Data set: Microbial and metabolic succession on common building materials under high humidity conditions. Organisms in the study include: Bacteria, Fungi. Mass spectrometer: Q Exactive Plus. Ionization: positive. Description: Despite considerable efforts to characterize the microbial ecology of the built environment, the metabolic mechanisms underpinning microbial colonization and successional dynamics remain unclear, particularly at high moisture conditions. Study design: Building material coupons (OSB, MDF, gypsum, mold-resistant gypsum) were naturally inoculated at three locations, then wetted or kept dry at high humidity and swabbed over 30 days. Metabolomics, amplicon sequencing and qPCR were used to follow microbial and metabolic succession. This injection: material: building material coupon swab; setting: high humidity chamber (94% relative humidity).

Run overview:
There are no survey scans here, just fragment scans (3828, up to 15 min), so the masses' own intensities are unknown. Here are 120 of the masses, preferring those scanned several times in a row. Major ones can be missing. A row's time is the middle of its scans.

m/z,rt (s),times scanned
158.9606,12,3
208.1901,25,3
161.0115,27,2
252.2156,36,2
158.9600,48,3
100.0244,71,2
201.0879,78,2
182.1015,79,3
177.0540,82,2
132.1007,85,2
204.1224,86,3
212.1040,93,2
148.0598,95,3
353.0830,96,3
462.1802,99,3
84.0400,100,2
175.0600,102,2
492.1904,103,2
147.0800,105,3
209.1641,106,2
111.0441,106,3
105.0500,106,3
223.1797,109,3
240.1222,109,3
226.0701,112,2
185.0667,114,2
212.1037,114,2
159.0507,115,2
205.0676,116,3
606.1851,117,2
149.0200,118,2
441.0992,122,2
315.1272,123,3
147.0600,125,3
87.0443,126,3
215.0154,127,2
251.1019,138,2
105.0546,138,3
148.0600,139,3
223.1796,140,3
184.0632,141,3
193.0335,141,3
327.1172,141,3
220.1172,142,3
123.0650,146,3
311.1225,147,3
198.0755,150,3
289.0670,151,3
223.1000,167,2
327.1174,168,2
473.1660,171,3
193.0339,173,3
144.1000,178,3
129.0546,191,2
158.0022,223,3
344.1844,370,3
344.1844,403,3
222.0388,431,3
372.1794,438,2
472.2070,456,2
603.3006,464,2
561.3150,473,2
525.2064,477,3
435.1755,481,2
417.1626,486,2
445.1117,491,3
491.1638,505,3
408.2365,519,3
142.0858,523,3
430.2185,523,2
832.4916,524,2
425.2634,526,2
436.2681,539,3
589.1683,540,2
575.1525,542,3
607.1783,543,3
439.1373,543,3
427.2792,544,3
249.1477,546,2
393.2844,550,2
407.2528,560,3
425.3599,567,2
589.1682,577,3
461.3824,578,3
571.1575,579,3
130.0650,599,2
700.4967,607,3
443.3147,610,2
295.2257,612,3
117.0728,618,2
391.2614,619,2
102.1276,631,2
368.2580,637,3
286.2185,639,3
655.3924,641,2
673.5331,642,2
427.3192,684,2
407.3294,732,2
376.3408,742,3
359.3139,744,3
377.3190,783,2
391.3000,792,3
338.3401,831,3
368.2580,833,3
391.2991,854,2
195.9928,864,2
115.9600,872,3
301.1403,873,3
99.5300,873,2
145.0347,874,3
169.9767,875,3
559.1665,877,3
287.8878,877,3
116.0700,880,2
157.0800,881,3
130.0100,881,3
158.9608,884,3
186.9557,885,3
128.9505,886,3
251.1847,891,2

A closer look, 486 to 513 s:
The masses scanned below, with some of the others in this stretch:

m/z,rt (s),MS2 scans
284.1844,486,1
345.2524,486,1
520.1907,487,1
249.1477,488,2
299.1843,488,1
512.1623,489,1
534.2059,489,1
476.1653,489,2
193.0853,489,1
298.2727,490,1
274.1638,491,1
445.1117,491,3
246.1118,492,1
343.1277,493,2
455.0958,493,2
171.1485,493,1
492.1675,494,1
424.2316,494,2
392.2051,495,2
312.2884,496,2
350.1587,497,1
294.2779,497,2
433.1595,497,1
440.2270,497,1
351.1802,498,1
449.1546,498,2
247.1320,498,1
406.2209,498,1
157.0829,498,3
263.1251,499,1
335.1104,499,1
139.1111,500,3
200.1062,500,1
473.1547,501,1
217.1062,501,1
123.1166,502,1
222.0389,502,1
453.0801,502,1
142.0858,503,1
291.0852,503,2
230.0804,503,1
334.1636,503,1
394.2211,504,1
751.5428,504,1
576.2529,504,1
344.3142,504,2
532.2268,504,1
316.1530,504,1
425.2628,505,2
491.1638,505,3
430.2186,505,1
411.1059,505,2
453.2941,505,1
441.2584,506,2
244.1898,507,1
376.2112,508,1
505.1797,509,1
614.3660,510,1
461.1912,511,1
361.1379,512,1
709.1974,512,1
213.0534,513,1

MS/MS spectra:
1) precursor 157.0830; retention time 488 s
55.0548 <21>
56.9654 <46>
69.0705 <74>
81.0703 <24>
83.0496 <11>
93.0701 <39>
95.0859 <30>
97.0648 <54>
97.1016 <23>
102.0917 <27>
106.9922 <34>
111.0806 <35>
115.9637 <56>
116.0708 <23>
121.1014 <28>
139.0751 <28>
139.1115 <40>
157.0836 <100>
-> Tentative composition C6H14NaO3+. A better scan would help confirm this.

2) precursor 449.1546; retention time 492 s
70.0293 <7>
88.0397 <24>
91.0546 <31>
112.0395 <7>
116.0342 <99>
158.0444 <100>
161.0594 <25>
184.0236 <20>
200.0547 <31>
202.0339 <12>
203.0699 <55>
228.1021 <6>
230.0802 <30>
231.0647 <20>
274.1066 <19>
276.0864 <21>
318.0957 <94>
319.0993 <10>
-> Formula candidates: C21H25N2O9+ 0.53. Top candidate: [M+H]+ of C21H24N2O9. Under C21H25N2O9+: assigned ions: 318.0957 C16H16NO6+, 276.0864 C14H14NO5+, 274.1066 C15H16NO4+, 231.0647 C13H11O4+, 230.0802 C13H12NO3+, 228.1021 C14H14NO2+, 203.0699 C12H11O3+, 202.0339 C7H8NO6+, 200.0547 C8H10NO5+, 184.0236 C7H6NO5+, 161.0594 C10H9O2+, 158.0444 C6H8NO4+, 116.0342 C4H6NO3+, 112.0395 C5H6NO2+, 91.0546 C7H7+, 88.0397 C3H6NO2+, 70.0293 C3H4NO+. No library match.

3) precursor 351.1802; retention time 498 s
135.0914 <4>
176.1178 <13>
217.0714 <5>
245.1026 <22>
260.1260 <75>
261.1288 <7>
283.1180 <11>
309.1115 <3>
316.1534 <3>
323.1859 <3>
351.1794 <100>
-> C20H23N4O2+; most likely C20H22N4O2 as [M+H]+. No structure assigned. Estimated probability 0.84.
Peak formulas, by exact mass: 351.1794 = C20H23N4O2+ precursor; 283.1180 = C15H15N4O2+ (loss of C5H8); 260.1260 = C13H16N4O2+•; 245.1026 = C12H13N4O2+; 217.0714 = C10H9N4O2+; 176.1178 = C10H14N3+; 135.0914 = C8H11N2+

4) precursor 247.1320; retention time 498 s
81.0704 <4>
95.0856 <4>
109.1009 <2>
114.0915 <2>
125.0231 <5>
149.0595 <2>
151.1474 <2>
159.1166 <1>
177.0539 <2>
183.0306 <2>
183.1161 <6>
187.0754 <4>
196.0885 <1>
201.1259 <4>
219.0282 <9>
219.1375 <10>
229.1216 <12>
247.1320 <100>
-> The ion is C15H19O3+. Estimated probability 0.99.
Peak formulas, by exact mass: 247.1320 = C15H19O3+ precursor; 229.1216 = C15H17O2+ (loss of H2O); 219.1375 = C14H19O2+ (loss of CO); 196.0885 = C14H12O+•; 187.0754 = C12H11O2+ (loss of C3H8O); 183.1161 = C14H15+ (loss of CH2O2 + H2O); 177.0539 = C10H9O3+ (loss of C5H10); 159.1166 = C12H15+ (loss of C3H4O3); 149.0595 = C9H9O2+ (loss of C6H10O); 125.0231 = C6H5O3+; 109.1009 = C8H13+; 95.0856 = C7H11+; 81.0704 = C6H9+

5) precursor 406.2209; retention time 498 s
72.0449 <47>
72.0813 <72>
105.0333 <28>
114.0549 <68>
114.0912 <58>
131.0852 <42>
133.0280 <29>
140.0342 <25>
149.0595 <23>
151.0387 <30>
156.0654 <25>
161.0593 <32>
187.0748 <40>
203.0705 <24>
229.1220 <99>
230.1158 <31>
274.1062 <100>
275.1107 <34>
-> C22H32NO6+; most likely C22H31NO6 as [M+H]+. No structure assigned. Estimated probability 0.80.
Peak formulas, by exact mass: 274.1062 = C15H16NO4+; 229.1220 = C15H17O2+; 203.0705 = C12H11O3+; 187.0748 = C12H11O2+; 161.0593 = C10H9O2+; 156.0654 = C7H10NO3+; 151.0387 = C8H7O3+; 149.0595 = C9H9O2+; 140.0342 = C6H6NO3+; 133.0280 = C8H5O2+; 131.0852 = C10H11+; 114.0912 = C6H12NO+; 114.0549 = C5H8NO2+; 105.0333 = C7H5O+; 72.0813 = C4H10N+; 72.0449 = C3H6NO+

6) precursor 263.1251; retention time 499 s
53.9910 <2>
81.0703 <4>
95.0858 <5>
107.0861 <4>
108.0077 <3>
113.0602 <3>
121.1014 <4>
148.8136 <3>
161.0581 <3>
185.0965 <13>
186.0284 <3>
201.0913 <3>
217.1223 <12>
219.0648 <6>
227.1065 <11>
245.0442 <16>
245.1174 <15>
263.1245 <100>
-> Tentative composition C13H20NaO4+. This ion alone may not settle the call.

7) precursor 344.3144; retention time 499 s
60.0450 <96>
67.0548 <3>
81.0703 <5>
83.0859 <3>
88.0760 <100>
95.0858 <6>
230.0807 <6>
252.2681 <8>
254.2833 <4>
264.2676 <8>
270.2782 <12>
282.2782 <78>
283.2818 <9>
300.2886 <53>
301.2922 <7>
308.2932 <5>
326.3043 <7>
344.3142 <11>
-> C20H42NO3+; most likely C20H41NO3 as [M+H]+. No structure assigned. Estimated probability 0.70.
Structure candidates for C20H41NO3 [M+H]+, most likely first: 4-(hydroxymethyl)-2-methyl-6-tetradecyl-1,3-oxazinan-5-ol, CCCCCCCCCCCCCCC1OC(C)NC(CO)C1O 39%; none of these 61%
Peak formulas, by exact mass: 344.3142 = C20H42NO3+ precursor; 326.3043 = C20H40NO2+ (loss of H2O); 308.2932 = C20H38NO+ (loss of 2 H2O); 300.2886 = C18H38NO2+ (loss of C2H4O); 282.2782 = C18H36NO+ (loss of C2H6O2); 270.2782 = C17H36NO+ (loss of C3H6O2); 264.2676 = C18H34N+; 252.2681 = C17H34N+ (loss of C3H8O3); 95.0858 = C7H11+; 88.0760 = C4H10NO+; 81.0703 = C6H9+; 60.0450 = C2H6NO+

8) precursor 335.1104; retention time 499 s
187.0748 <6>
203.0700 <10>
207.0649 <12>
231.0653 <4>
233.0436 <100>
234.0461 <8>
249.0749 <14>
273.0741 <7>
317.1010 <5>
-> Precursor loses C5H8O4 to 203.0700. Formula candidates: C17H19O7+ 0.88. Top candidate: [M+H]+ of C17H18O7. Under C17H19O7+: fragments: 317.1010 C17H17O6+, 249.0749 C13H13O5+, 233.0436 C12H9O5+, 207.0649 C11H11O4+, 203.0700 C12H11O3+, 187.0748 C12H11O2+. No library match. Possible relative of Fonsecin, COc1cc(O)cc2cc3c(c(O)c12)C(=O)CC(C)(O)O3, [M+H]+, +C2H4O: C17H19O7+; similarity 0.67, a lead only.

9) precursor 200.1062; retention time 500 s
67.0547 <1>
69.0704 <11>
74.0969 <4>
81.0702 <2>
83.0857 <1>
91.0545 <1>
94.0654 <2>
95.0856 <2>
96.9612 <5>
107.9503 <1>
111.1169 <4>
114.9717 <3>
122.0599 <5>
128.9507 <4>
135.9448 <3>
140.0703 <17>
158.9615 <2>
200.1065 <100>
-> Tentative composition C13H14NO+.

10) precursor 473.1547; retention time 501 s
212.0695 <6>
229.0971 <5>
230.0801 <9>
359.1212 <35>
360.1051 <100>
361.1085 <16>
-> Formula candidates: C24H29N2O4S2+ 0.31. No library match.

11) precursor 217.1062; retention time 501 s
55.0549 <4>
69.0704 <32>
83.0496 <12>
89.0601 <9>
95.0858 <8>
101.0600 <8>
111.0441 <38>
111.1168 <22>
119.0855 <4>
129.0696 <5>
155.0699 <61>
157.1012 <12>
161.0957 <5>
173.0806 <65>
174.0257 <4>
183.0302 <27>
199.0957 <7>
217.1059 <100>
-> [M+H]+ of C10H16O5; best candidate, uncertain: Lactone G (AA-DEG), O=C1CCCCC(=O)OCCOCCO1. Estimated probability 0.63.
Structure candidates, most likely first: Lactone G (AA-DEG), O=C1CCCCC(=O)OCCOCCO1 as [M+H]+ 63%; bis(2-hydroxyethyl) hexanedioate, O=C(CCCCC(=O)OCCO)OCCO as [M+H-H2O]+ 7%; 6-[2-(2-hydroxyethoxy)ethoxy]-6-oxohexanoic acid, O=C(O)CCCCC(=O)OCCOCCO as [M+H-H2O]+ 6%; none of these 24%
Peak formulas, by exact mass: 217.1059 = C10H17O5+ precursor; 199.0957 = C10H15O4+ (loss of H2O); 173.0806 = C8H13O4+ (loss of C2H4O); 155.0699 = C8H11O3+ (loss of C2H6O2); 119.0855 = C9H11+; 111.1168 = C8H15+; 111.0441 = C6H7O2+; 101.0600 = C5H9O2+; 95.0858 = C7H11+; 89.0601 = C4H9O2+; 83.0496 = C5H7O+; 69.0704 = C5H9+; 55.0549 = C4H7+

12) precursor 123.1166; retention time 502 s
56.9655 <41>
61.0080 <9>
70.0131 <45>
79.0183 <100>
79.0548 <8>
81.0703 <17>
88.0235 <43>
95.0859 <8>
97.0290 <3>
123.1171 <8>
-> Tentative composition C9H15+. Some main peaks are unassigned, so the spectrum may be mixed.

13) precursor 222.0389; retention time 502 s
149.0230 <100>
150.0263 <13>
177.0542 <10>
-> The ion is C10H8NO5+. This ion alone may not settle the call. Estimated probability 0.94.
Peak formulas, by exact mass: 149.0230 = C8H5O3+ (loss of C2H3NO2)

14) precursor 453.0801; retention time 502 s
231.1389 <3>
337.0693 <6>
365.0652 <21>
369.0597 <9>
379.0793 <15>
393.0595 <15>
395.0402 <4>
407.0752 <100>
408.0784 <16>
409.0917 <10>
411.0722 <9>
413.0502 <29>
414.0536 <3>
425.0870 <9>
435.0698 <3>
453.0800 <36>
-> The ion is C23H17O10+. Estimated probability 0.99.
Peak formulas, by exact mass: 453.0800 = C23H17O10+ precursor; 425.0870 = C22H17O9+ (loss of CO); 413.0502 = C20H13O10+ (loss of C3H4); 411.0722 = C21H15O9+ (loss of C2H2O); 409.0917 = C22H17O8+ (loss of CO2); 407.0752 = C22H15O8+ (loss of CH2O2); 393.0595 = C21H13O8+ (loss of C2H4O2); 379.0793 = C21H15O7+ (loss of C2H2O3); 369.0597 = C19H13O8+ (loss of C4H4O2); 365.0652 = C20H13O7+ (loss of C3H4O3); 337.0693 = C19H13O6+

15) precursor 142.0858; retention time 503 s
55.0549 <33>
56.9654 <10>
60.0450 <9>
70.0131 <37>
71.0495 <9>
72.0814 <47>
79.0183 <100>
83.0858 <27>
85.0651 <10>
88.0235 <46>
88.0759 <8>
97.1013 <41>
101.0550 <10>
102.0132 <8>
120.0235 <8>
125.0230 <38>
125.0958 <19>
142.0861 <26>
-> The ion is C7H12NO2+. May be an in-source fragment. Estimated probability 0.98.
Peak formulas, by exact mass: 142.0861 = C7H12NO2+ precursor; 88.0759 = C4H10NO+ (loss of C3H2O); 85.0651 = C5H9O+ (loss of C2H3NO); 83.0858 = C6H11+ (loss of CHNO2); 79.0183 = C5H3O+; 72.0814 = C4H10N+ (loss of C3H2O2); 71.0495 = C4H7O+ (loss of C3H5NO); 60.0450 = C2H6NO+ (loss of C5H6O); 55.0549 = C4H7+ (loss of C3H5NO2)

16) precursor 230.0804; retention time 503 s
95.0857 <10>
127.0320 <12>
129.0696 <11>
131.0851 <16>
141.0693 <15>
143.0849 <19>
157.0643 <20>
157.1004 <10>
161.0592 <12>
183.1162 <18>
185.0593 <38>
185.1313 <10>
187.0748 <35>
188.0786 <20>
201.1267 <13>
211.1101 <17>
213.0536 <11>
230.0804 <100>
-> The ion is C13H12NO3+. Estimated probability 0.96.
Peak formulas, by exact mass: 230.0804 = C13H12NO3+ precursor; 213.0536 = C13H9O3+ (loss of NH3); 187.0748 = C12H11O2+ (loss of HNCO); 185.0593 = C12H9O2+ (loss of CH3NO); 161.0592 = C10H9O2+ (loss of C3H3NO); 157.0643 = C11H9O+ (loss of C2H3NO2); 143.0849 = C11H11+ (loss of C2HNO3); 141.0693 = C11H9+ (loss of C2H3NO3); 131.0851 = C10H11+ (loss of C3HNO3); 129.0696 = C10H9+

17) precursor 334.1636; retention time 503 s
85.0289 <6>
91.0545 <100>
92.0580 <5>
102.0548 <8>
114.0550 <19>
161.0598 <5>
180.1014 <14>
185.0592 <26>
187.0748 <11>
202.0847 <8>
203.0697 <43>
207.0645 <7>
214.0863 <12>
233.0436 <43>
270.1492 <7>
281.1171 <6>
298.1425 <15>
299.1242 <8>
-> The ion is C18H24NO5+. Estimated probability 0.97.
Peak formulas, by exact mass: 298.1425 = C18H20NO3+ (loss of 2 H2O); 281.1171 = C18H17O3+ (loss of 2 H2O + NH3); 270.1492 = C17H20NO2+ (loss of CH2O2 + H2O); 233.0436 = C12H9O5+; 214.0863 = C13H12NO2+; 207.0645 = C11H11O4+; 203.0697 = C12H11O3+; 187.0748 = C12H11O2+; 185.0592 = C12H9O2+; 180.1014 = C10H14NO2+; 161.0598 = C10H9O2+; 114.0550 = C5H8NO2+; 102.0548 = C4H8NO2+; 91.0545 = C7H7+; 85.0289 = C4H5O2+

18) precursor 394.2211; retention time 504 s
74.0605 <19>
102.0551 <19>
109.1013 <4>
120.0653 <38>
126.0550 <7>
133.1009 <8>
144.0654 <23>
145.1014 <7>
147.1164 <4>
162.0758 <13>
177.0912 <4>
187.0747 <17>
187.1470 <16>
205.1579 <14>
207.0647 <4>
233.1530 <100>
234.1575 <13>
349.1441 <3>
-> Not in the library, but it fragments like Purpuride (CC(=O)NC(C(=O)OC1CCC(C)(C)C2CCC3=C(COC3=O)C12C)C(C)C) offset by +1.9793 = +O -CH2. So [M+H]+ of C21H31NO6. The scaffold is a hypothesis.
Peak formulas, by exact mass: 233.1530 = C15H21O2+; 205.1579 = C14H21O+; 177.0912 = C11H13O2+; 162.0758 = C6H12NO4+; 147.1164 = C11H15+; 145.1014 = C11H13+; 144.0654 = C6H10NO3+; 133.1009 = C10H13+; 120.0653 = C4H10NO3+; 109.1013 = C8H13+; 74.0605 = C3H8NO+

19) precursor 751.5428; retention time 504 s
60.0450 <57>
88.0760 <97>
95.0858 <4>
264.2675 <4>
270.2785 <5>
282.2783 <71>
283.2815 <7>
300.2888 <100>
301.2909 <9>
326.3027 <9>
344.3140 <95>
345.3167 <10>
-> Fragments with one fitting formula: 88.0760 C4H10NO+, 60.0450 C2H6NO+. No formula scored well. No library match.

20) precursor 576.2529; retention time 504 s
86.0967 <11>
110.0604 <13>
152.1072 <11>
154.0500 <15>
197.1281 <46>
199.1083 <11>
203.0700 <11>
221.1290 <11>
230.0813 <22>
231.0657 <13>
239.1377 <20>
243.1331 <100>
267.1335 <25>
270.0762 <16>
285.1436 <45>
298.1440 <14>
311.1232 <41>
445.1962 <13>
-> Fragments with one fitting formula: 154.0500 C7H8NO3+, 152.1072 C9H14NO+, 110.0604 C6H8NO+, 86.0967 C5H12N+. No formula scored well. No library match.

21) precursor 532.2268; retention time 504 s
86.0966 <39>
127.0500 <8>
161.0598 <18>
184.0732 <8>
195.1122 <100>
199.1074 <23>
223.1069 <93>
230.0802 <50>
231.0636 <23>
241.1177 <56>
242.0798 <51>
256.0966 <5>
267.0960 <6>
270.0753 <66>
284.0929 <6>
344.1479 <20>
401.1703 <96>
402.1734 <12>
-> Fragments with one fitting formula: 127.0500 C5H7N2O2+, 86.0966 C5H12N+. Formula candidates: C26H34N3O9+ 0.10. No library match.

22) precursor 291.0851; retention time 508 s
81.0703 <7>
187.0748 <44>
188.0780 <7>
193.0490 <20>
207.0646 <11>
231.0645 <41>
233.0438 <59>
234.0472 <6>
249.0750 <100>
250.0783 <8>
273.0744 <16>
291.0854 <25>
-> [M+H]+ of C15H14O6. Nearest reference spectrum Fonsecin, COc1cc(O)cc2cc3c(c(O)c12)C(=O)CC(C)(O)O3; the fit is partial, so an isomer is as likely. Class: Organoheterocyclic compounds / Naphthopyrans.
Peak formulas, by exact mass: 291.0854 = C15H15O6+ precursor; 273.0744 = C15H13O5+ (loss of H2O); 249.0750 = C13H13O5+ (loss of C2H2O); 233.0438 = C12H9O5+ (loss of C3H6O); 231.0645 = C13H11O4+ (loss of C2H4O2); 207.0646 = C11H11O4+ (loss of C4H4O2)

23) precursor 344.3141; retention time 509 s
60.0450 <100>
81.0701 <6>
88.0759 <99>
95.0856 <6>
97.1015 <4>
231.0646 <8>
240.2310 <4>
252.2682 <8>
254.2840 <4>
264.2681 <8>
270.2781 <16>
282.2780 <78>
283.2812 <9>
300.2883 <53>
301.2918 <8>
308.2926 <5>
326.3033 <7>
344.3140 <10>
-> C20H42NO3+; most likely C20H41NO3 as [M+H]+. No structure assigned. Estimated probability 0.70.
Structure candidates for C20H41NO3 [M+H]+, most likely first: 4-(hydroxymethyl)-2-methyl-6-tetradecyl-1,3-oxazinan-5-ol, CCCCCCCCCCCCCCC1OC(C)NC(CO)C1O 39%; none of these 61%
Peak formulas, by exact mass: 344.3140 = C20H42NO3+ precursor; 300.2883 = C18H38NO2+ (loss of C2H4O); 282.2780 = C18H36NO+ (loss of C2H6O2); 270.2781 = C17H36NO+ (loss of C3H6O2); 264.2681 = C18H34N+; 252.2682 = C17H34N+ (loss of C3H8O3); 240.2310 = C15H30NO+; 95.0856 = C7H11+; 88.0759 = C4H10NO+; 81.0701 = C6H9+; 60.0450 = C2H6NO+

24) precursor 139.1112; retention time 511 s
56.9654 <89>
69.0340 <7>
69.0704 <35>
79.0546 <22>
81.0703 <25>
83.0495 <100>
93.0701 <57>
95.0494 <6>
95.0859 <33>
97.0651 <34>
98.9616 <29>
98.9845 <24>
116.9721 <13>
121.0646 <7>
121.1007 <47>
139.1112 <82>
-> The ion is C9H15O+. Estimated probability 1.00.
Peak formulas, by exact mass: 139.1112 = C9H15O+ precursor; 121.1007 = C9H13+ (loss of H2O); 97.0651 = C6H9O+ (loss of C3H6); 95.0859 = C7H11+ (loss of C2H4O); 95.0494 = C6H7O+ (loss of C3H8); 93.0701 = C7H9+ (loss of C2H6O); 83.0495 = C5H7O+ (loss of C4H8); 81.0703 = C6H9+ (loss of C3H6O); 79.0546 = C6H7+ (loss of C3H8O); 69.0704 = C5H9+ (loss of C4H6O); 69.0340 = C4H5O+ (loss of C5H10)

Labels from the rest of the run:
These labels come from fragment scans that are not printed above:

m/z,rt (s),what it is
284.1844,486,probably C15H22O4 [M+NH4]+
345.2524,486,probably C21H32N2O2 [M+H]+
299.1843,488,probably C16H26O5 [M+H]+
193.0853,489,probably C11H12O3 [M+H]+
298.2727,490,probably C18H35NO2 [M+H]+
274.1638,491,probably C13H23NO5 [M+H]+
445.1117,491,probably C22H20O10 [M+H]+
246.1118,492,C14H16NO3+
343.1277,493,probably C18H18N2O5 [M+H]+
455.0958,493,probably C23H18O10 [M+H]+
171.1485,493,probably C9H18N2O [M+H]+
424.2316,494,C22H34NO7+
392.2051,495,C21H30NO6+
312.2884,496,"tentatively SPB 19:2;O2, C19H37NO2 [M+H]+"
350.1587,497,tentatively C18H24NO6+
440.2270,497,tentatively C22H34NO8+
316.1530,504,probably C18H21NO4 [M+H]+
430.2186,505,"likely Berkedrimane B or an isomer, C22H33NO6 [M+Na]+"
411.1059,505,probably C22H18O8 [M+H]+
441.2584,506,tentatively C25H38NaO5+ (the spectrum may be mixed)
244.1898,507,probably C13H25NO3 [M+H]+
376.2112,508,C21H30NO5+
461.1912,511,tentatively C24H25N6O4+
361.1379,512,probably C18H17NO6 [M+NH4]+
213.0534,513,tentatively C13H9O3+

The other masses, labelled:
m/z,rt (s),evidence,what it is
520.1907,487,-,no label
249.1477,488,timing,probably [M+H-H2O]+ of the molecule that gives 284.1844 (C15H22O4)
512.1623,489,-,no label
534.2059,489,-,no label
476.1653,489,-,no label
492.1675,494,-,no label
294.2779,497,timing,probably [M+H-H2O]+ of the molecule that gives 312.2884 (tentatively SPB 19:2;O2)
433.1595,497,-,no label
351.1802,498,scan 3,probably C20H22N4O2 [M+H]+
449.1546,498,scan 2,no label
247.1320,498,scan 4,C15H19O3+
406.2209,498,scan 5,probably C22H31NO6 [M+H]+
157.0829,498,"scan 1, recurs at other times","tentatively C6H14NaO3+ (perhaps background, or a peak's tail)"
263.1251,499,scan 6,tentatively C13H20NaO4+
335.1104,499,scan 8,no label
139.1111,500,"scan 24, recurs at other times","C9H15O+ (perhaps background, or a peak's tail)"
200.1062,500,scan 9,tentatively C13H14NO+
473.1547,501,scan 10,no label
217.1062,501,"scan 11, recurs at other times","tentatively Lactone G (AA-DEG), C10H16O5 [M+H]+, usually a lab contaminant (perhaps background, or a peak's tail)"
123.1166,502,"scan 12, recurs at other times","tentatively C9H15+ (the spectrum may be mixed) (perhaps background, or a peak's tail)"
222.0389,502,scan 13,probably C10H8NO5+
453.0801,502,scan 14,C23H17O10+
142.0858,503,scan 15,C7H12NO2+
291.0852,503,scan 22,"tentatively Fonsecin or an isomer, C15H14O6 [M+H]+"
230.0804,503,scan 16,C13H12NO3+
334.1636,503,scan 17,C18H24NO5+
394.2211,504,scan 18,probably C21H31NO6 [M+H]+
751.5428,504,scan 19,no label
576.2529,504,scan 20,no label
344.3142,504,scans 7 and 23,probably C20H41NO3 [M+H]+
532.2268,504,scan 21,no label
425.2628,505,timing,probably [M+NH4]+ of the molecule that gives 430.2186 (likely Berkedrimane B or an isomer)
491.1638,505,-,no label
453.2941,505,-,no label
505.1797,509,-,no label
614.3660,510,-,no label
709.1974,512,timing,probably [2M+Na]+ of the molecule that gives 361.1379 (C18H17NO6)

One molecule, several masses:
- At 486 s, 2 masses probably come from one molecule, C15H22O4: 284.1844 [M+NH4]+ and 249.1477 [M+H-H2O]+.
- At 496 s, 2 masses probably come from one molecule, tentatively SPB 19:2;O2 (C19H37NO2): 312.2884 [M+H]+ and 294.2779 [M+H-H2O]+.
- At 505 s, 2 masses probably come from one molecule, likely Berkedrimane B or an isomer (C22H33NO6): 430.2186 [M+Na]+ and 425.2628 [M+NH4]+.
- At 512 s, 2 masses probably come from one molecule, C18H17NO6: 361.1379 [M+NH4]+ and 709.1974 [2M+Na]+.